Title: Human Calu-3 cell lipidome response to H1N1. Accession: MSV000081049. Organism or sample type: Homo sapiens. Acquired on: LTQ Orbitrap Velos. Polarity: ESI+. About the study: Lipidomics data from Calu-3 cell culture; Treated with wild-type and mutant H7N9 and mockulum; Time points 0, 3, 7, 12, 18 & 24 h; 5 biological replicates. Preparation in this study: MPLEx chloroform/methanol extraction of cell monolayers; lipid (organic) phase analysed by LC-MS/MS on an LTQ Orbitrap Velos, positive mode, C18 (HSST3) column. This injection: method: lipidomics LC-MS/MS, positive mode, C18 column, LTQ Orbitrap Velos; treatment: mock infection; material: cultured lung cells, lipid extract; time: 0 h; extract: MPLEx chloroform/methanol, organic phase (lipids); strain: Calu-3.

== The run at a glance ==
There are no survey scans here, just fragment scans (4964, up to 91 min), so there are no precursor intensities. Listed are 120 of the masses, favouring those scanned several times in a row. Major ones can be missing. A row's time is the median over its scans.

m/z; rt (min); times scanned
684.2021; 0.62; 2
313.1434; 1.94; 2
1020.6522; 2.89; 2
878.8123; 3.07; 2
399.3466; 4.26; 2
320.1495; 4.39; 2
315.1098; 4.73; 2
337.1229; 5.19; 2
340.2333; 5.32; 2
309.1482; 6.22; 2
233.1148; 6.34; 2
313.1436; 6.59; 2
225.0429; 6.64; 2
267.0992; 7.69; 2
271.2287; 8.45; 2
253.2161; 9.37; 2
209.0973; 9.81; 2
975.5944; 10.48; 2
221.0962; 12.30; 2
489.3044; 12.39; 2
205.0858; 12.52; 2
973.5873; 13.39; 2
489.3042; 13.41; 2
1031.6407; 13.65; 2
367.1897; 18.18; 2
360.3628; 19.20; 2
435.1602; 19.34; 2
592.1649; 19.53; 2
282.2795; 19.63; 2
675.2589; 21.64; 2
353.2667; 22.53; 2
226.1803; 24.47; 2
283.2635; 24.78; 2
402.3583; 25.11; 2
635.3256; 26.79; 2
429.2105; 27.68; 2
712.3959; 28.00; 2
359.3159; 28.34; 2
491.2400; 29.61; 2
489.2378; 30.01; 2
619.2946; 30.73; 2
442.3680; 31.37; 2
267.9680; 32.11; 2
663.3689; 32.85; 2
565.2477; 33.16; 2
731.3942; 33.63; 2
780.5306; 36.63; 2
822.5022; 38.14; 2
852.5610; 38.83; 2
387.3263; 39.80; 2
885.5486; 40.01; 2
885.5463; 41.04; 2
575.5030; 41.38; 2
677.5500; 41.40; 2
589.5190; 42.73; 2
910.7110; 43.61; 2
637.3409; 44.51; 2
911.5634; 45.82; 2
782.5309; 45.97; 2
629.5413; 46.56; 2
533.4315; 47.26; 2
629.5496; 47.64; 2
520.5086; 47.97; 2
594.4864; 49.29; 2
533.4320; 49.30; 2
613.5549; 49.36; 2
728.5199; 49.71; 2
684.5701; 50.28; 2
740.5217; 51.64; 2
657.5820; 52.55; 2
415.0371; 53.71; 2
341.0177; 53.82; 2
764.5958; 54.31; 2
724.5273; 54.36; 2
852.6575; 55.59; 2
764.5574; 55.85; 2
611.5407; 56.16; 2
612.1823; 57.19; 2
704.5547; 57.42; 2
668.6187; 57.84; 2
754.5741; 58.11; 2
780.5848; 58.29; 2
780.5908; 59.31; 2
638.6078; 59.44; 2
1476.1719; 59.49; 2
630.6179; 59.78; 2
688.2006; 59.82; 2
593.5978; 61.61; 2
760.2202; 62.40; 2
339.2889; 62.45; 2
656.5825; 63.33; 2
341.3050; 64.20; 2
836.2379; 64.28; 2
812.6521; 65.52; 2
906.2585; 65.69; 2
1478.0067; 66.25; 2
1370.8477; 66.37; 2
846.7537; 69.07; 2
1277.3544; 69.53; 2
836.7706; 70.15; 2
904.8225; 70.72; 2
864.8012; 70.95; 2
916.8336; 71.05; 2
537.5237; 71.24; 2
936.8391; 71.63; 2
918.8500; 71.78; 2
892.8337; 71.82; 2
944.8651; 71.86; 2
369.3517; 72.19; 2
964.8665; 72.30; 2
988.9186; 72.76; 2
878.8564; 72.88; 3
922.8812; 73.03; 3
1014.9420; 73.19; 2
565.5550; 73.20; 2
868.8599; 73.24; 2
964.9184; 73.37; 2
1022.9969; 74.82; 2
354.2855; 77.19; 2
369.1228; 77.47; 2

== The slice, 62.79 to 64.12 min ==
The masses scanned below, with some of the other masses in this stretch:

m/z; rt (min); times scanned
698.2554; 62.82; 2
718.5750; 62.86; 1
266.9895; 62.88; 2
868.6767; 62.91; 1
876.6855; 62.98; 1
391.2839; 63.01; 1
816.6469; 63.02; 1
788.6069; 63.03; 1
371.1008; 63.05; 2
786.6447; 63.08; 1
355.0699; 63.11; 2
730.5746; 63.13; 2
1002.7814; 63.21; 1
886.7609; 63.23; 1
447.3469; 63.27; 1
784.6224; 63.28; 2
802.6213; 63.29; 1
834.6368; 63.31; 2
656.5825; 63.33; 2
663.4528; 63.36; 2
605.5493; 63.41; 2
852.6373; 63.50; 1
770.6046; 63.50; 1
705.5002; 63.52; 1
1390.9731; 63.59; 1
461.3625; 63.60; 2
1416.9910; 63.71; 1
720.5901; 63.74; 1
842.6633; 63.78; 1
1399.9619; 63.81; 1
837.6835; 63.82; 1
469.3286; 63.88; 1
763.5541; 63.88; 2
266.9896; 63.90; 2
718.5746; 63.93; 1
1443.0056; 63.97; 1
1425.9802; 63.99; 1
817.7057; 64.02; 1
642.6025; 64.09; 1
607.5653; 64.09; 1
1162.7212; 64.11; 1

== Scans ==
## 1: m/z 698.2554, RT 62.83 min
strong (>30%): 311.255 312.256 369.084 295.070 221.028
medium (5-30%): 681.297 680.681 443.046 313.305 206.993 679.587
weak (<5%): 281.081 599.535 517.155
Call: Likely siloxane background ion. This scan alone may not settle the call. (p = 0.93)

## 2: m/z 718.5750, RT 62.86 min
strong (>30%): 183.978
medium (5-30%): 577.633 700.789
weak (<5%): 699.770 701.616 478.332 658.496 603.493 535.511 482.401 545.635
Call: Ion formula probably C40H81NO7P+. This scan alone may not settle the call.

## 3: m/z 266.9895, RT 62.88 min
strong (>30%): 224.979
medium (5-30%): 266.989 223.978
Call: Likely inorganic or metal-containing ion. (p = 0.80)

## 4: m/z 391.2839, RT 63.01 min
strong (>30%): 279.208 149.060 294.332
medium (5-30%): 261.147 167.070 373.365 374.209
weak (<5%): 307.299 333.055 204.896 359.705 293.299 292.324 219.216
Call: Ion formula probably C24H39O4+.

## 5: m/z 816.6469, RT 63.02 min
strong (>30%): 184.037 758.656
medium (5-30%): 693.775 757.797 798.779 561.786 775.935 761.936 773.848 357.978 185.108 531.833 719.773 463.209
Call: Ion formula probably C46H91NO8P+. (p = 0.56).
Fragment ions: 184.037: C4H11NO5P+

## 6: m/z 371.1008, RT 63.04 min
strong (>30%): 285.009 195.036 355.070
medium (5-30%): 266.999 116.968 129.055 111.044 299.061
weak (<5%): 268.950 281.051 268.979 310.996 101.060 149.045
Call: Likely siloxane background ion. (p = 0.95)

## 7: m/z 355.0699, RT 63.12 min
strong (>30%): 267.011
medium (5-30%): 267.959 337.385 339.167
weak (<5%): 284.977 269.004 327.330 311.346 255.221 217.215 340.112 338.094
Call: Likely siloxane background ion. This scan alone may not settle the call. (p = 0.93)

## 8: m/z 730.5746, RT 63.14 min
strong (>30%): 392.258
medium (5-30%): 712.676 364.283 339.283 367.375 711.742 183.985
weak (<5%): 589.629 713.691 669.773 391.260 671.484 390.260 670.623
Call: Ion formula probably C41H81NO7P+.

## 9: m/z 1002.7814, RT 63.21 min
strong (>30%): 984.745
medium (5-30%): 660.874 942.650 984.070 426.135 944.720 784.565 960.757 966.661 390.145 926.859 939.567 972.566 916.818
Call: Ion formula probably C56H108NO13+. This scan alone may not settle the call. (p = 0.72).
Fragment ions: 944.720: C53H100O13+• | 984.745: C56H104O13+•

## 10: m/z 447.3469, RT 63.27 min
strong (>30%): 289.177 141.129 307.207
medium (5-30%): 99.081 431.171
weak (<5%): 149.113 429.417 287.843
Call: Ion formula probably C28H47O4+. Some main peaks are unassigned, so the spectrum may be mixed.

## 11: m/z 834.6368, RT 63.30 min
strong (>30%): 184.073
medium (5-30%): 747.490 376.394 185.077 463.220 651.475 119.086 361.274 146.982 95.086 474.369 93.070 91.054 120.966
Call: Ion formula probably C49H89NO7P+. (p = 0.59).
Fragment ions: 91.054: C7H7+ | 93.070: C7H9+ | 95.086: C7H11+ | 119.086: C9H11+ | 184.073: C5H15NO4P+ | 361.274: C23H37O3+ | 376.394: C26H50N+ | 474.369: C26H53NO4P+ | 651.475: C38H68O6P+

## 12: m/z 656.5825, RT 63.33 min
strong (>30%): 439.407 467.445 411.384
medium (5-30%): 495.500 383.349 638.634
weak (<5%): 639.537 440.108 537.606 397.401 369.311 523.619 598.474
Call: Ion formula C39H78NO6+; adduct and structure open. This scan alone may not settle the call.

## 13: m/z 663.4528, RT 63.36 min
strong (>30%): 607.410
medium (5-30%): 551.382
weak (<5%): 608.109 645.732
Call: Ion formula C42H64O4P+; adduct and structure open. This scan alone may not settle the call.

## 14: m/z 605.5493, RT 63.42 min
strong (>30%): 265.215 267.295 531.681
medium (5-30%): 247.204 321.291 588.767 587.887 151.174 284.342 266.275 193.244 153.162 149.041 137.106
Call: Ion formula probably C39H73O4+.

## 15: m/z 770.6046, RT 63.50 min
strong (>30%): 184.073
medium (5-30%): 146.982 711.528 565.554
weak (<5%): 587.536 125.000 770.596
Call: Ion formula probably C42H86NNaO7P+. (p = 0.81). Class: Glycerophospholipids.
Fragment ions: 146.982: C2H5NaO4P+ | 565.554: C37H73O3+ | 587.536: C37H72NaO3+ | 711.528: C39H77NaO7P+ loss of C3H9N | 770.596: C42H86NNaO7P+ (precursor)

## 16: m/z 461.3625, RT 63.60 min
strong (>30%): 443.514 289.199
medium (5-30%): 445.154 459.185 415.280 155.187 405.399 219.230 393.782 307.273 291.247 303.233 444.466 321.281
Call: Ion formula probably C29H49O4+.

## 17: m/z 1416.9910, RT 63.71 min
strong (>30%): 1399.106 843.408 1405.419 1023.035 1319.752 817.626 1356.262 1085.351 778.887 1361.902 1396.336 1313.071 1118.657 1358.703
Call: Ion formula probably C77H144NO17P2+. This scan alone may not settle the call. Some main peaks are unassigned, so the spectrum may be mixed.

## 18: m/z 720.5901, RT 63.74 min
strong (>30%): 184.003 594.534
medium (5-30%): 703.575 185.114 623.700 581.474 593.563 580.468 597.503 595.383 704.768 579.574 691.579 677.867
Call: Ion formula probably C40H83NO7P+. This scan alone may not settle the call.

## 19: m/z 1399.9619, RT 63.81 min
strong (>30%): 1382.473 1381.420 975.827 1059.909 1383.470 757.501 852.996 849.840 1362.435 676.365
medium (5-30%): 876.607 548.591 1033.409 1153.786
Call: Ion formula probably C77H141O17P2+. This ion alone may not settle the call. Some main peaks are unassigned, so the spectrum may be mixed.

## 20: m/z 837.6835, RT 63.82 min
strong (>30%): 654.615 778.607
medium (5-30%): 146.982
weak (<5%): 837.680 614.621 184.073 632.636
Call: Probably SM 42:1;O2, C47H95N2O6P, as [M+Na]+. (p = 0.83).
Fragment ions: 146.982: C2H5NaO4P+ | 654.615: C42H81NNaO2+ | 778.607: C44H86NNaO6P+ loss of C3H9N | 837.680: C47H95N2NaO6P+ (precursor)

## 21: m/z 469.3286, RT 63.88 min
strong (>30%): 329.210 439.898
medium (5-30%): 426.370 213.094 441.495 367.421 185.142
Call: C28H46NaO4+; most likely C28H46O4 as [M+Na]+. No structure assigned.

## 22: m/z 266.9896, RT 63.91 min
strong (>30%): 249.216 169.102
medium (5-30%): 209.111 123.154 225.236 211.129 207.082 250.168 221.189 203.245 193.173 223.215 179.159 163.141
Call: Likely inorganic or metal-containing ion. This scan alone may not settle the call. (p = 0.78)

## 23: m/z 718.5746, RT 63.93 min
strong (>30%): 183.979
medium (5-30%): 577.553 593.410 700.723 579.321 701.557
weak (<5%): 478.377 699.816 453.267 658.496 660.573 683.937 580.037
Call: Ion formula probably C40H81NO7P+.

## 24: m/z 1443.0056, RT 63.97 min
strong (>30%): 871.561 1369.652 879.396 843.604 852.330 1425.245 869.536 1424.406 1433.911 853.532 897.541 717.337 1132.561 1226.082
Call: Ion formula probably C79H146NO17P2+. Some main peaks are unassigned, so the spectrum may be mixed.

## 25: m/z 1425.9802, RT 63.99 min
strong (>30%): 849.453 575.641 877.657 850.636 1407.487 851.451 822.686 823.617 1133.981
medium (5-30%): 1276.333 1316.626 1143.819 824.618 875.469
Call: Ion formula probably C79H143O17P2+. This ion alone may not settle the call. Some main peaks are unassigned, so the spectrum may be mixed.

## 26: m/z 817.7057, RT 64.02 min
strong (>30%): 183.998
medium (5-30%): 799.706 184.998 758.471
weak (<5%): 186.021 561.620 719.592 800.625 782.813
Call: Ion formula probably C47H96N2O6P+. The selected precursor is its M+2 isotope peak.

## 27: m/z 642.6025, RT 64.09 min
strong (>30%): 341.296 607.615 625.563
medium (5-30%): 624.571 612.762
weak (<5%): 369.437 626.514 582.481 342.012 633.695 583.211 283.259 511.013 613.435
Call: Ion formula probably C39H80NO5+. This scan alone may not settle the call. Some main peaks are unassigned, so the spectrum may be mixed.

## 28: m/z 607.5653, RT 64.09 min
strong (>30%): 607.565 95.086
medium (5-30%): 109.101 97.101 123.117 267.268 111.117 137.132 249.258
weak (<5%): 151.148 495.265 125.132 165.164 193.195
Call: Ion formula C39H75O4+; adduct and structure open. (p = 1.00).
Fragment ions: 95.086: C7H11+ | 97.101: C7H13+ | 109.101: C8H13+ | 111.117: C8H15+ | 123.117: C9H15+ | 125.132: C9H17+ | 137.132: C10H17+ | 151.148: C11H19+ | 165.164: C12H21+ | 249.258: C18H33+ | 267.268: C18H35O+ | 607.565: C39H75O4+ (precursor)

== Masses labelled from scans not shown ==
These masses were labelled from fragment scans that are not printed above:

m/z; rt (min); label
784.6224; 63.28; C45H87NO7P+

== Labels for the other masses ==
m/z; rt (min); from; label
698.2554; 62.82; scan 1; probably a siloxane background ion
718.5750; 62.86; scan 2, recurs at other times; tentatively C40H81NO7P+ (perhaps background, or a peak's tail)
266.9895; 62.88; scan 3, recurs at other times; probably an inorganic or metal-containing ion (perhaps background, or a peak's tail)
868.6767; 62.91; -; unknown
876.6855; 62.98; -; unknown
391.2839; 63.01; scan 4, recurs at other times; tentatively C24H39O4+ (perhaps background, or a peak's tail)
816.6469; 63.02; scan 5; tentatively C46H91NO8P+
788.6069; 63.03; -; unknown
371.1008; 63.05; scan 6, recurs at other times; probably a siloxane background ion (perhaps background, or a peak's tail)
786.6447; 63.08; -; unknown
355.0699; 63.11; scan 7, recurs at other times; probably a siloxane background ion (perhaps background, or a peak's tail)
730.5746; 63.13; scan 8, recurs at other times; tentatively C41H81NO7P+ (perhaps background, or a peak's tail)
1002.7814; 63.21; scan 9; tentatively C56H108NO13+
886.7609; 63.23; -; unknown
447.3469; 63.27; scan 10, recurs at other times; tentatively C28H47O4+ (the spectrum may be mixed) (perhaps background, or a peak's tail)
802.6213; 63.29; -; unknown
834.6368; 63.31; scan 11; tentatively C49H89NO7P+
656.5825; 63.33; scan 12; probably C39H78NO6+
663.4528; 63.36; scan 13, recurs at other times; probably C42H64O4P+ (perhaps background, or a peak's tail)
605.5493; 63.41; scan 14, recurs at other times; tentatively C39H73O4+ (perhaps background, or a peak's tail)
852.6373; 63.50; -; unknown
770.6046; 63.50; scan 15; tentatively C42H86NNaO7P+
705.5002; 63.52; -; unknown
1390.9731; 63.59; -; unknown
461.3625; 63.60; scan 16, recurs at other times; tentatively C29H49O4+ (perhaps background, or a peak's tail)
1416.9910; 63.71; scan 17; tentatively C77H144NO17P2+ (the spectrum may be mixed)
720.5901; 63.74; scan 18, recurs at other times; tentatively C40H83NO7P+ (perhaps background, or a peak's tail)
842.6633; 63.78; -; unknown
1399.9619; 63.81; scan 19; tentatively C77H141O17P2+ (the spectrum may be mixed)
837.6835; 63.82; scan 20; likely SM 42:1;O2, C47H95N2O6P [M+Na]+
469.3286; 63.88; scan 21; probably C28H46O4 [M+Na]+
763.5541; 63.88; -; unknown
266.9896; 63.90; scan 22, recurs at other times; probably an inorganic or metal-containing ion (perhaps background, or a peak's tail)
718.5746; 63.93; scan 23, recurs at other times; tentatively C40H81NO7P+ (perhaps background, or a peak's tail)
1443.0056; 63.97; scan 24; tentatively C79H146NO17P2+ (the spectrum may be mixed)
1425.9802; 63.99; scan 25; tentatively C79H143O17P2+ (the spectrum may be mixed)
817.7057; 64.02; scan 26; perhaps an isotope peak of C47H96N2O6P+
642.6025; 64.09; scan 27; tentatively C39H80NO5+ (the spectrum may be mixed)
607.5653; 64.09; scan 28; C39H75O4+
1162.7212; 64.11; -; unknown